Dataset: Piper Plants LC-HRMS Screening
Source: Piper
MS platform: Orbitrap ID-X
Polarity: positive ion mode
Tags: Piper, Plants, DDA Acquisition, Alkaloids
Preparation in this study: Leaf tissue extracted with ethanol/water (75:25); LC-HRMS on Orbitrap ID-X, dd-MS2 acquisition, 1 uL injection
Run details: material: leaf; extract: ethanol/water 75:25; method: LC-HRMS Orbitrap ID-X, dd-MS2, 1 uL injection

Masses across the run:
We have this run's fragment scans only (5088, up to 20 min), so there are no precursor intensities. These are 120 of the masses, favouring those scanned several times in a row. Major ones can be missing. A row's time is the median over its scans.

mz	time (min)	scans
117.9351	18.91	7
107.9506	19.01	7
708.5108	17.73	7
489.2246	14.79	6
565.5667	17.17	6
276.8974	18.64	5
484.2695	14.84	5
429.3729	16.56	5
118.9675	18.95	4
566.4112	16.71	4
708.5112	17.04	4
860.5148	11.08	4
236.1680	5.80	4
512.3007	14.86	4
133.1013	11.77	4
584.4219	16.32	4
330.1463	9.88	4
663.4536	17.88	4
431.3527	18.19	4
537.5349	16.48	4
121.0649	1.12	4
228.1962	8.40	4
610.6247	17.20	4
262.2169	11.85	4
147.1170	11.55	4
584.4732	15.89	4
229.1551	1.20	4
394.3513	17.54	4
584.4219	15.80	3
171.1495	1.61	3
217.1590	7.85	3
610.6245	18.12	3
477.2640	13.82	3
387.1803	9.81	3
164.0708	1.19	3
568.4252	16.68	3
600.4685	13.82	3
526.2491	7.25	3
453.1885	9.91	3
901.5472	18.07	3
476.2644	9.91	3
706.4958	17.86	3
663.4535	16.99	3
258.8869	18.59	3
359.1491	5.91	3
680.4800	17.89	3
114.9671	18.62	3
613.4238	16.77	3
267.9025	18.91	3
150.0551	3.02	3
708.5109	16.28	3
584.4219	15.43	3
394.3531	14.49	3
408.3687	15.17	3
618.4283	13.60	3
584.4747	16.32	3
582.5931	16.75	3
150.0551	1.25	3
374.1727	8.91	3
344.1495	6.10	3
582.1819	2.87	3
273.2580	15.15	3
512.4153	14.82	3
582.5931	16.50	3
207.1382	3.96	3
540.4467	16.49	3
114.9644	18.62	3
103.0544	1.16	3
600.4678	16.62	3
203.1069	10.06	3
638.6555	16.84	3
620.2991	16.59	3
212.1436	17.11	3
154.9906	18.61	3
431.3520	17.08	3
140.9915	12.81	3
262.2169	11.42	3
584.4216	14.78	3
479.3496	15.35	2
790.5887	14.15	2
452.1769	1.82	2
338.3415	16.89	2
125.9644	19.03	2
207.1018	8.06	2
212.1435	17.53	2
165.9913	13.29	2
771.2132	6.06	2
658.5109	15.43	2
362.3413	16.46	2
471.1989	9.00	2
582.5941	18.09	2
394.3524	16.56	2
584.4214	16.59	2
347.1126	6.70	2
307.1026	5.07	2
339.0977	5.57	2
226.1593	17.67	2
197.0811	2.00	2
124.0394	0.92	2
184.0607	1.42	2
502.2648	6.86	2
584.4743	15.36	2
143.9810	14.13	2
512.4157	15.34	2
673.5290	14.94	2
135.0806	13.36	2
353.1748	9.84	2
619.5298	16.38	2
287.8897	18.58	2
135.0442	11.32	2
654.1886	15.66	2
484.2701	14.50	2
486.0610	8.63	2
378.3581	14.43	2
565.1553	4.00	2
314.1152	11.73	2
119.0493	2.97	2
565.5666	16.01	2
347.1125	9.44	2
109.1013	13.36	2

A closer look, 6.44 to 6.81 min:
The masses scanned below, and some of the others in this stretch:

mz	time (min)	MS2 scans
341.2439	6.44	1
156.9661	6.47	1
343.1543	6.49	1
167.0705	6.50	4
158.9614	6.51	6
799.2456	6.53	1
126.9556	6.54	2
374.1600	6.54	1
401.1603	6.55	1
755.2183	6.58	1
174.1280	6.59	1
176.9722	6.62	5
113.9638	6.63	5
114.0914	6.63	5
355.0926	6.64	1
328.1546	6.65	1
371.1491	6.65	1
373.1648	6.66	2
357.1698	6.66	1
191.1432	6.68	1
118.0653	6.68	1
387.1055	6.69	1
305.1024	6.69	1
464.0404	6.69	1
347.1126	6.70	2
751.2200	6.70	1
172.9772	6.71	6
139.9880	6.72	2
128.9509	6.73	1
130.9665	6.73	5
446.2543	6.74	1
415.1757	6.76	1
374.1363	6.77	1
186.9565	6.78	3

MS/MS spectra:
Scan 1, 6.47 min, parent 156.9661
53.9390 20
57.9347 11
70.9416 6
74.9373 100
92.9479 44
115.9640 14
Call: Likely inorganic or metal-containing ion. Estimated probability 0.80.

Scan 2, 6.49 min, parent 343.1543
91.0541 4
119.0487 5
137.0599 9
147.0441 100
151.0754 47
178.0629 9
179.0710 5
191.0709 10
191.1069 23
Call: C20H23O5+; most likely C20H22O5 as [M+H]+. No structure assigned. Estimated probability 0.71.
Possible structures for C20H22O5 [M+H]+ (probability): C=CCC12C=C(OC)C(=O)C(C1=O)C(c1ccc(O)c(OC)c1)C2C, p=13%; C=CCc1cc(OC)c2c(c1)OC(c1ccc(O)c(OC)c1)C(C)O2, p=13%; C=CCC12C=C(OC)C(=O)C=C1OC(c1ccc(O)c(OC)c1)C2C (in silico), p=6%; none of these, p=68%
Assigned peaks: 191.1069 = C12H15O2+; 191.0709 = C11H11O3+; 179.0710 = C10H11O3+; 151.0754 = C9H11O2+; 147.0441 = C9H7O2+; 137.0599 = C8H9O2+; 119.0487 = C8H7O+; 91.0541 = C7H7+

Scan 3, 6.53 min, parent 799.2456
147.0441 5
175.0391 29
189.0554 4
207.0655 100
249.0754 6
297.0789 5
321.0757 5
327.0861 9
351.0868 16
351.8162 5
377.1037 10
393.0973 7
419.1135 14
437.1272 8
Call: Tentative composition C39H43O18+. Estimated probability 0.88.
Possible structures for C39H42O18 [M+H]+ (probability): COc1cc(C=CC(=O)Oc2ccc(C3=CC(=O)c4c(cc(O)c(C5OC(CO)C(O)C(O)C5OC5OC(CO)C(O)C(O)C5O)c4O)C3)cc2)cc(OC)c1O, p=10%; none of these, p=90%
Assigned peaks: 419.1135 = C24H19O7+; 393.0973 = C22H17O7+; 351.0868 = C20H15O6+; 327.0861 = C18H15O6+; 321.0757 = C19H13O5+; 249.0754 = C13H13O5+; 207.0655 = C11H11O4+; 189.0554 = C11H9O3+; 175.0391 = C10H7O3+; 147.0441 = C9H7O2+

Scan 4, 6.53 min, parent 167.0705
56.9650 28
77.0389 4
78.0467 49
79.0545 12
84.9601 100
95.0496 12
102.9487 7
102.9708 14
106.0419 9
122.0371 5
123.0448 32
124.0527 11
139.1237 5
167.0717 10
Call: The ion is C9H11O3+. This scan alone may not settle the call. Some main peaks are unassigned, so the spectrum may be mixed.

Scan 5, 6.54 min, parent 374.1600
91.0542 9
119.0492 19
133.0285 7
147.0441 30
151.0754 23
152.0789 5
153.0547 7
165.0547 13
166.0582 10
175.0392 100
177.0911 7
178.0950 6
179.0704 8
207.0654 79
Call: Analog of n-feruloyl-3-methoxytyramine (COc1cc(C=CC(O)=NCCc2ccc(O)c(OC)c2)ccc1O); mass difference +30.0106, +CH2O. Ion C20H24NO6+, neutral C20H23NO6. The link is tentative.
Assigned peaks: 207.0654 = C11H11O4+; 179.0704 = C10H11O3+; 175.0392 = C10H7O3+; 165.0547 = C9H9O3+; 151.0754 = C9H11O2+; 147.0441 = C9H7O2+; 119.0492 = C8H7O+

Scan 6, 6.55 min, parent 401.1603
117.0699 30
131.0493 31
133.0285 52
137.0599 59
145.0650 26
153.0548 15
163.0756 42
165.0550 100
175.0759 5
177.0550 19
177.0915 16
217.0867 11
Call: Tentative composition C22H25O7+. Estimated probability 0.59.
Assigned peaks: 217.0867 = C13H13O3+; 177.0915 = C11H13O2+; 177.0550 = C10H9O3+; 175.0759 = C11H11O2+; 165.0550 = C9H9O3+; 163.0756 = C10H11O2+; 153.0548 = C8H9O3+; 145.0650 = C10H9O+; 137.0599 = C8H9O2+; 133.0285 = C8H5O2+; 131.0493 = C9H7O+; 117.0699 = C9H9+

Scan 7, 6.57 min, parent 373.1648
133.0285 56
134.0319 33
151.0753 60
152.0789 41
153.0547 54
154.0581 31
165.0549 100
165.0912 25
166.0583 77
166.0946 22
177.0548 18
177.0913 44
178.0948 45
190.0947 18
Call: The ion is C21H25O6+. Estimated probability 0.99.
Assigned peaks: 177.0913 = C11H13O2+; 177.0548 = C10H9O3+; 165.0912 = C10H13O2+; 165.0549 = C9H9O3+; 153.0547 = C8H9O3+; 151.0753 = C9H11O2+; 133.0285 = C8H5O2+

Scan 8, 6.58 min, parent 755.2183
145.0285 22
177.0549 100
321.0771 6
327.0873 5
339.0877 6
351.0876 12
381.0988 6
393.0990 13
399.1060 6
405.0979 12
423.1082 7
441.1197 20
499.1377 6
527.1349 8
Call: C37H39O17+; most likely C37H38O17 as [M+H]+. No structure assigned. Estimated probability 0.92.
Assigned peaks: 527.1349 = C30H23O9+; 499.1377 = C29H23O8+; 423.1082 = C23H19O8+; 405.0979 = C23H17O7+; 399.1060 = C21H19O8+; 177.0549 = C10H9O3+; 145.0285 = C9H5O2+

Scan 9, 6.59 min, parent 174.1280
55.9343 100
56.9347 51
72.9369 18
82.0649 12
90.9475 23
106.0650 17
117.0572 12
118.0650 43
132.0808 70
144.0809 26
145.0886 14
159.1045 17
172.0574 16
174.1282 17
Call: C12H16N+; most likely C12H15N as [M+H]+. No structure assigned. Estimated probability 0.78.
Possible structures for C12H15N [M+H]+ (probability): 2,2,4-Trimethyl-1,2-dihydroquinoline, CC1=CC(C)(C)Nc2ccccc21, p=45%; 2,2,3-trimethyl-1H-quinoline, CC1=Cc2ccccc2NC1(C)C, p=6%; none of these, p=49%
Assigned peaks: 174.1282 = C12H16N+ precursor; 159.1045 = C11H13N+•; 145.0886 = C10H11N+•; 144.0809 = C10H10N+; 132.0808 = C9H10N+; 118.0650 = C8H8N+; 117.0572 = C8H7N+•; 106.0650 = C7H8N+; 82.0649 = C5H8N+

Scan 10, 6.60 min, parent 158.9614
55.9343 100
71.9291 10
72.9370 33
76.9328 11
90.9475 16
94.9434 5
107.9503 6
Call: Likely salt cluster ion. Estimated probability 0.80.

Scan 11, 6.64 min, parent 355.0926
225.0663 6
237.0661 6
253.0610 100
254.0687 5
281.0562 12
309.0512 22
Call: Best formula C18H14N2O6 as [M+H]+; not identified further.
Assigned peaks: 309.0512 = C16H9N2O5+; 281.0562 = C15H9N2O4+; 253.0610 = C14H9N2O3+; 237.0661 = C14H9N2O2+; 225.0663 = C13H9N2O2+

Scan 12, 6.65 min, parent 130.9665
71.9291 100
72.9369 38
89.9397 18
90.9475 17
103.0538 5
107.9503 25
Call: Likely inorganic or metal-containing ion. Estimated probability 0.80.

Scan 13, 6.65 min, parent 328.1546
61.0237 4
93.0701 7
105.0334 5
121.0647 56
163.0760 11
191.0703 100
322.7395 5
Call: The ion is C19H22NO4+. Estimated probability 1.00. Class: Cinnamic acids and derivatives.
Assigned peaks: 191.0703 = C11H11O3+; 163.0760 = C10H11O2+; 121.0647 = C8H9O+; 105.0334 = C7H5O+; 93.0701 = C7H9+

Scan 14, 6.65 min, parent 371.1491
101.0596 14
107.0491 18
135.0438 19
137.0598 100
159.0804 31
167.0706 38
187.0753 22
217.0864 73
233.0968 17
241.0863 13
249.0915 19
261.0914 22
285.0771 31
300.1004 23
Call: Likely Medioresil, COc1cc(C2OCC3C(c4cc(OC)c(O)c(OC)c4)OCC23)ccc1O or a close isomer (C21H24O7, [M+H-H2O]+). Estimated probability 0.86.
Possible structures for C21H24O7 [M+H-H2O]+ (probability): Medioresil, COc1cc(C2OCC3C(c4cc(OC)c(O)c(OC)c4)OCC23)ccc1O, p=20%; none of these, p=80%
Assigned peaks: 261.0914 = C18H13O2+; 249.0915 = C17H13O2+; 241.0863 = C15H13O3+; 233.0968 = C17H13O+; 217.0864 = C13H13O3+; 187.0753 = C12H11O2+; 167.0706 = C9H11O3+; 159.0804 = C11H11O+; 137.0598 = C8H9O2+; 135.0438 = C8H7O2+; 107.0491 = C7H7O+; 101.0596 = C5H9O2+

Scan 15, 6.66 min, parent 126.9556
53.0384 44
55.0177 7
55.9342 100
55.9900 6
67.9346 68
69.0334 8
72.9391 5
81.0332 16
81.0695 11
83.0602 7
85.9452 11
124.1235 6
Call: Formula: undetermined. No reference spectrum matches.

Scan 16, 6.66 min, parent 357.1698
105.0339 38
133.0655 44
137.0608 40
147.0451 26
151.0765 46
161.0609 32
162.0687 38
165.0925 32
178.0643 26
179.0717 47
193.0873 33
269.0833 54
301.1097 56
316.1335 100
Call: Tentative composition C21H25O5+. This ion alone may not settle the call.

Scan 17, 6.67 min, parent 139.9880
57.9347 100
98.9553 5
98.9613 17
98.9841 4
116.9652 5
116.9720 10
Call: Likely inorganic or metal-containing ion. Estimated probability 0.80.

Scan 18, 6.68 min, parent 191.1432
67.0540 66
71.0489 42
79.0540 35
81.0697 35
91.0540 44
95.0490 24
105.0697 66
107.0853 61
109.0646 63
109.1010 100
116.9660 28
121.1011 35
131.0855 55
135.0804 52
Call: The ion is C13H19O+. Estimated probability 0.99.
Possible structures for C13H18O [M+H]+ (probability): 4-(2,6,6-trimethylcyclohex-2-en-1-ylidene)but-3-en-2-one, CC(=O)C=C=C1C(C)=CCCC1(C)C, p=23%; 4-(6,6-dimethyl-2-bicyclo[3.1.1]hept-2-enyl)but-3-en-2-one, CC(=O)C=CC1=CCC2CC1C2(C)C, p=15%; none of these, p=62%
Assigned peaks: 135.0804 = C9H11O+; 131.0855 = C10H11+; 121.1011 = C9H13+; 109.1010 = C8H13+; 109.0646 = C7H9O+; 107.0853 = C8H11+; 105.0697 = C8H9+; 95.0490 = C6H7O+; 91.0540 = C7H7+; 81.0697 = C6H9+; 79.0540 = C6H7+; 71.0489 = C4H7O+; 67.0540 = C5H7+

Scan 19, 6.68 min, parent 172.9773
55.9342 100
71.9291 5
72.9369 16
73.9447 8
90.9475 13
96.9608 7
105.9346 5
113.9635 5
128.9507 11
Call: Likely inorganic or metal-containing ion. Estimated probability 0.80.

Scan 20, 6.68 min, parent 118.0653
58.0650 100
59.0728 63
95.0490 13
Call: The ion is C8H8N+.

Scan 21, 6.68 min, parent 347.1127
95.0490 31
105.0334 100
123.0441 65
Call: The ion is C18H19O7+. Estimated probability 1.00. Class: Benzene and substituted derivatives.
Possible structures (probability): CC(=O)OC1C=CC2OC2(COC(=O)c2ccccc2)C1OC(C)=O as [M+H]+, p=13%; CC(=O)OC1C=CC(O)C(O)(COC(=O)c2ccccc2)C1OC(C)=O as [M+H-H2O]+, p=3%; none of these, p=84%
Assigned peaks: 123.0441 = C7H7O2+; 105.0334 = C7H5O+; 95.0490 = C6H7O+

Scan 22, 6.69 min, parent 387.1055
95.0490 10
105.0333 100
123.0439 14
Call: C18H20NaO8+; most likely C18H20O8 as [M+Na]+. No structure assigned. Estimated probability 0.97. Class: Benzene and substituted derivatives.
Possible structures for C18H20O8 [M+Na]+ (probability): CC(=O)OC1C=CC(O)C(O)(COC(=O)c2ccccc2)C1OC(C)=O, p=17%; CC(=O)OC1C=CC(OC(C)=O)C(O)(COC(=O)c2ccccc2)C1O, p=5%; none of these, p=78%
Assigned peaks: 123.0439 = C7H7O2+; 105.0333 = C7H5O+; 95.0490 = C6H7O+

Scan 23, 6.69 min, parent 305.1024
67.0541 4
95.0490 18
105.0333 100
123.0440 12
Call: The ion is C16H17O6+. Estimated probability 0.99. Class: Benzene and substituted derivatives.
Possible structures (probability): cleistodiendiol, CC(=O)OC1C=CC(O)C(O)C1=COC(=O)c1ccccc1 as [M+H]+, p=8%; CC(=O)OC1C=CC(O)C(O)C1(O)COC(=O)c1ccccc1 as [M+H-H2O]+, p=3%; CC(=O)OC1C=CC(O)C(O)(COC(=O)c2ccccc2)C1O as [M+H-H2O]+, p=3%; none of these, p=86%
Assigned peaks: 123.0440 = C7H7O2+; 105.0333 = C7H5O+; 95.0490 = C6H7O+; 67.0541 = C5H7+

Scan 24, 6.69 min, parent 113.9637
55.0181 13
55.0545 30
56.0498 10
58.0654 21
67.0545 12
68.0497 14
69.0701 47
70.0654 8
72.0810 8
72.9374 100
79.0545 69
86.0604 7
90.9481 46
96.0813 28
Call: Reads as iron adduct ion (FeC2H4NO+). This scan alone may not settle the call. Estimated probability 0.95.

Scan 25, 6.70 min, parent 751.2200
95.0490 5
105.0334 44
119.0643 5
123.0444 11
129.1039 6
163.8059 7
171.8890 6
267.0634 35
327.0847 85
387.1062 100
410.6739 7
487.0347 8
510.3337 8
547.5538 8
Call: Comes out with scan 22, and together they fit one molecule, C18H20O8, as [M+Na]+ there and [2M+Na]+ here. The ion is then C36H40NaO16+.
Assigned peaks: 487.0347 = C18H15O16+; 387.1062 = C20H19O8+; 327.0847 = C16H16NaO6+; 267.0634 = C14H12NaO4+; 123.0444 = C7H7O2+; 105.0334 = C7H5O+; 95.0490 = C6H7O+

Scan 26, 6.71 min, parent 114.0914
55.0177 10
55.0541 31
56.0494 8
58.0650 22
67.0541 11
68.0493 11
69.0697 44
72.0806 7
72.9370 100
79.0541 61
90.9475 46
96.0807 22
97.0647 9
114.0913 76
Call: C6H12NO+; most likely C6H11NO as [M+H]+. No structure assigned. Estimated probability 0.79.
Possible structures (probability): Caprolactam, OC1=NCCCCC1 as [M+H]+, p=12%; Aminocaproic acid, NCCCCCC(=O)O as [M+H-H2O]+, p=4%; Leucine, CC(C)CC(N)C(=O)O as [M+H-H2O]+, p=4%; 3-iminohexan-2-one, CCCC(=N)C(C)=O as [M+H]+, p=3%; none of these, p=77%
Assigned peaks: 114.0913 = C6H12NO+ precursor; 97.0647 = C6H9O+; 96.0807 = C6H10N+; 79.0541 = C6H7+; 72.0806 = C4H10N+; 69.0697 = C5H9+; 68.0493 = C4H6N+; 67.0541 = C5H7+; 58.0650 = C3H8N+; 56.0494 = C3H6N+; 55.0541 = C4H7+; 55.0177 = C3H3O+

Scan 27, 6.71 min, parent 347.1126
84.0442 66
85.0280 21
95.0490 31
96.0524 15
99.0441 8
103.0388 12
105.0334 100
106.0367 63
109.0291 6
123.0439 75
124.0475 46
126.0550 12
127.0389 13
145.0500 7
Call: Comes out with scan 22, and together they fit one molecule, C18H20O8, as [M+Na]+ there and [M+H-H2O]+ here. The ion is then C18H19O7+.
Possible structures (probability): CC(=O)OC1C=CC2OC2(COC(=O)c2ccccc2)C1OC(C)=O as [M+H]+, p=20%; CC(=O)OC1C=COC=C(COC(=O)c2ccccc2)C1OC(C)=O as [M+H]+, p=5%; CC(=O)OC1C=CC(O)C(O)(COC(=O)c2ccccc2)C1OC(C)=O as [M+H-H2O]+, p=3%; none of these, p=72%
Assigned peaks: 145.0500 = C6H9O4+; 127.0389 = C6H7O3+; 123.0439 = C7H7O2+; 109.0291 = C6H5O2+; 105.0334 = C7H5O+; 103.0388 = C4H7O3+; 99.0441 = C5H7O2+; 95.0490 = C6H7O+; 85.0280 = C4H5O2+

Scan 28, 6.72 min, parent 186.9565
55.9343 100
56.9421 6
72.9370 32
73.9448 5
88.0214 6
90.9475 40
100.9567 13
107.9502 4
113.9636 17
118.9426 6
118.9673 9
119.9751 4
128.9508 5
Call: Likely inorganic or metal-containing ion. Estimated probability 0.80.

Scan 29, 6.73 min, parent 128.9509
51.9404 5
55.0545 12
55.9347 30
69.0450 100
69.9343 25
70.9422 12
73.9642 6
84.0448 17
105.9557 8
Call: Tentative composition C2H3Cl2O2+. This spectrum alone may not be enough to confirm it. Some main peaks are unassigned, so the spectrum may be mixed.

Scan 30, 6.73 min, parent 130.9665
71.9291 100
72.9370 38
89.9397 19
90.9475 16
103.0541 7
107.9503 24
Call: Likely inorganic or metal-containing ion. Estimated probability 0.80.

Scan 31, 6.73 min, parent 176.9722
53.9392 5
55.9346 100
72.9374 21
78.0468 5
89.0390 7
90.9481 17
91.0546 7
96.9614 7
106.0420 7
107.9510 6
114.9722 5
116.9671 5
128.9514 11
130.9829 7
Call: Likely inorganic or metal-containing ion. Estimated probability 0.80.

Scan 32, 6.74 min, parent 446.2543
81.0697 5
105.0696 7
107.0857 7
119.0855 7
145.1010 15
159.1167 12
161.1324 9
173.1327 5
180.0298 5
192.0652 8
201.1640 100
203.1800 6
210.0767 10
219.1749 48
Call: Tentative composition C25H36NO6+. Estimated probability 0.75.
Assigned peaks: 219.1749 = C15H23O+; 210.0767 = C10H12NO4+; 203.1800 = C15H23+; 201.1640 = C15H21+; 192.0652 = C10H10NO3+; 180.0298 = C8H6NO4+; 173.1327 = C13H17+; 161.1324 = C12H17+; 159.1167 = C12H15+; 145.1010 = C11H13+; 119.0855 = C9H11+; 107.0857 = C8H11+; 105.0696 = C8H9+; 81.0697 = C6H9+

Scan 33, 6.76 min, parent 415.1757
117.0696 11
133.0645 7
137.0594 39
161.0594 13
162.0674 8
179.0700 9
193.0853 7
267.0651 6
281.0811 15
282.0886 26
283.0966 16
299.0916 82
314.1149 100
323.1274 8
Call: The ion is C23H27O7+. Estimated probability 0.99.
Assigned peaks: 323.1274 = C20H19O4+; 314.1149 = C18H18O5+•; 299.0916 = C17H15O5+; 283.0966 = C17H15O4+; 282.0886 = C17H14O4+•; 281.0811 = C17H13O4+; 267.0651 = C16H11O4+; 193.0853 = C11H13O3+; 179.0700 = C10H11O3+; 161.0594 = C10H9O2+; 137.0594 = C8H9O2+; 133.0645 = C9H9O+; 117.0696 = C9H9+

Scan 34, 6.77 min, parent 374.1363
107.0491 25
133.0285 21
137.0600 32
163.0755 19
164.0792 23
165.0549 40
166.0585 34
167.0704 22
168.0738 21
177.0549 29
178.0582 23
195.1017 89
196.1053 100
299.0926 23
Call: By mass alone: 167.0704 C9H11O3+, 137.0600 C8H9O2+, 107.0491 C7H7O+. Formula: undetermined. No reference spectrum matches.

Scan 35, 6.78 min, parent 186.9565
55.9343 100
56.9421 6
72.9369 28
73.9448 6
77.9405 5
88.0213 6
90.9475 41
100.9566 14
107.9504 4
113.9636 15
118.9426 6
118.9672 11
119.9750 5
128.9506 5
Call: Likely inorganic or metal-containing ion. Estimated probability 0.80.

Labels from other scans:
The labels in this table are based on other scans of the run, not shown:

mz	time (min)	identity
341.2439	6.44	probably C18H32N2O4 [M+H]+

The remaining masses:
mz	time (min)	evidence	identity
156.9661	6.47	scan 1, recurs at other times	probably an inorganic or metal-containing ion (perhaps background, or a peak's tail)
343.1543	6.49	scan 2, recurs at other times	probably C20H22O5 [M+H]+ (perhaps background, or a peak's tail)
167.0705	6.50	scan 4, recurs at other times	probably C9H11O3+ (the spectrum may be mixed) (perhaps background, or a peak's tail)
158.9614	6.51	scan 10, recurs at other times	probably a salt cluster ion (perhaps background, or a peak's tail)
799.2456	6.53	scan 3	tentatively C39H43O18+
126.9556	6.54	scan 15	unlabelled
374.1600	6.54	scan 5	C20H24NO6+
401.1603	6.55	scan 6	tentatively C22H25O7+
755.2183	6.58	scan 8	probably C37H38O17 [M+H]+
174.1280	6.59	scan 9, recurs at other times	probably C12H15N [M+H]+ (perhaps background, or a peak's tail)
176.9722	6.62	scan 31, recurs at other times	probably an inorganic or metal-containing ion (perhaps background, or a peak's tail)
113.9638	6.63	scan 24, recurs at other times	probably an iron adduct ion (perhaps background, or a peak's tail)
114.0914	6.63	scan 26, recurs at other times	probably C6H11NO [M+H]+ (perhaps background, or a peak's tail)
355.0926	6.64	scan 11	probably C18H14N2O6 [M+H]+
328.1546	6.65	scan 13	C19H22NO4+
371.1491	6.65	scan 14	likely Medioresil or an isomer, C21H24O7 [M+H-H2O]+
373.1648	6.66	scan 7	C21H25O6+
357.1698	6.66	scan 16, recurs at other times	tentatively C21H25O5+ (perhaps background, or a peak's tail)
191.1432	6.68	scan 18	C13H19O+
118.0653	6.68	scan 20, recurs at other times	probably C8H8N+ (perhaps background, or a peak's tail)
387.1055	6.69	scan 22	probably C18H20O8 [M+Na]+
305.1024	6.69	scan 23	C16H17O6+
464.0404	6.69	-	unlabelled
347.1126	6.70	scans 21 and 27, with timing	probably [M+H-H2O]+ of the molecule that gives 387.1055 (C18H20O8)
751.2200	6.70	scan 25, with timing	probably [2M+Na]+ of the molecule that gives 387.1055 (C18H20O8)
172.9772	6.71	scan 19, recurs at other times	probably an inorganic or metal-containing ion (perhaps background, or a peak's tail)
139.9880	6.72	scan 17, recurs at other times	probably an inorganic or metal-containing ion (perhaps background, or a peak's tail)
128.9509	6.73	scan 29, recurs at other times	tentatively C2H3Cl2O2+ (the spectrum may be mixed) (perhaps background, or a peak's tail)
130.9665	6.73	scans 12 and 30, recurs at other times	probably an inorganic or metal-containing ion (perhaps background, or a peak's tail)
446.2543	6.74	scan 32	tentatively C25H36NO6+
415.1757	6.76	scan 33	C23H27O7+
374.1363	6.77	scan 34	unlabelled
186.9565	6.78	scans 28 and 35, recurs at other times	probably an inorganic or metal-containing ion (perhaps background, or a peak's tail)

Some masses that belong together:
- At 6.69 min, 3 masses probably come from one molecule, C18H20O8: 387.1055 [M+Na]+, 347.1126 [M+H-H2O]+ and 751.2200 [2M+Na]+.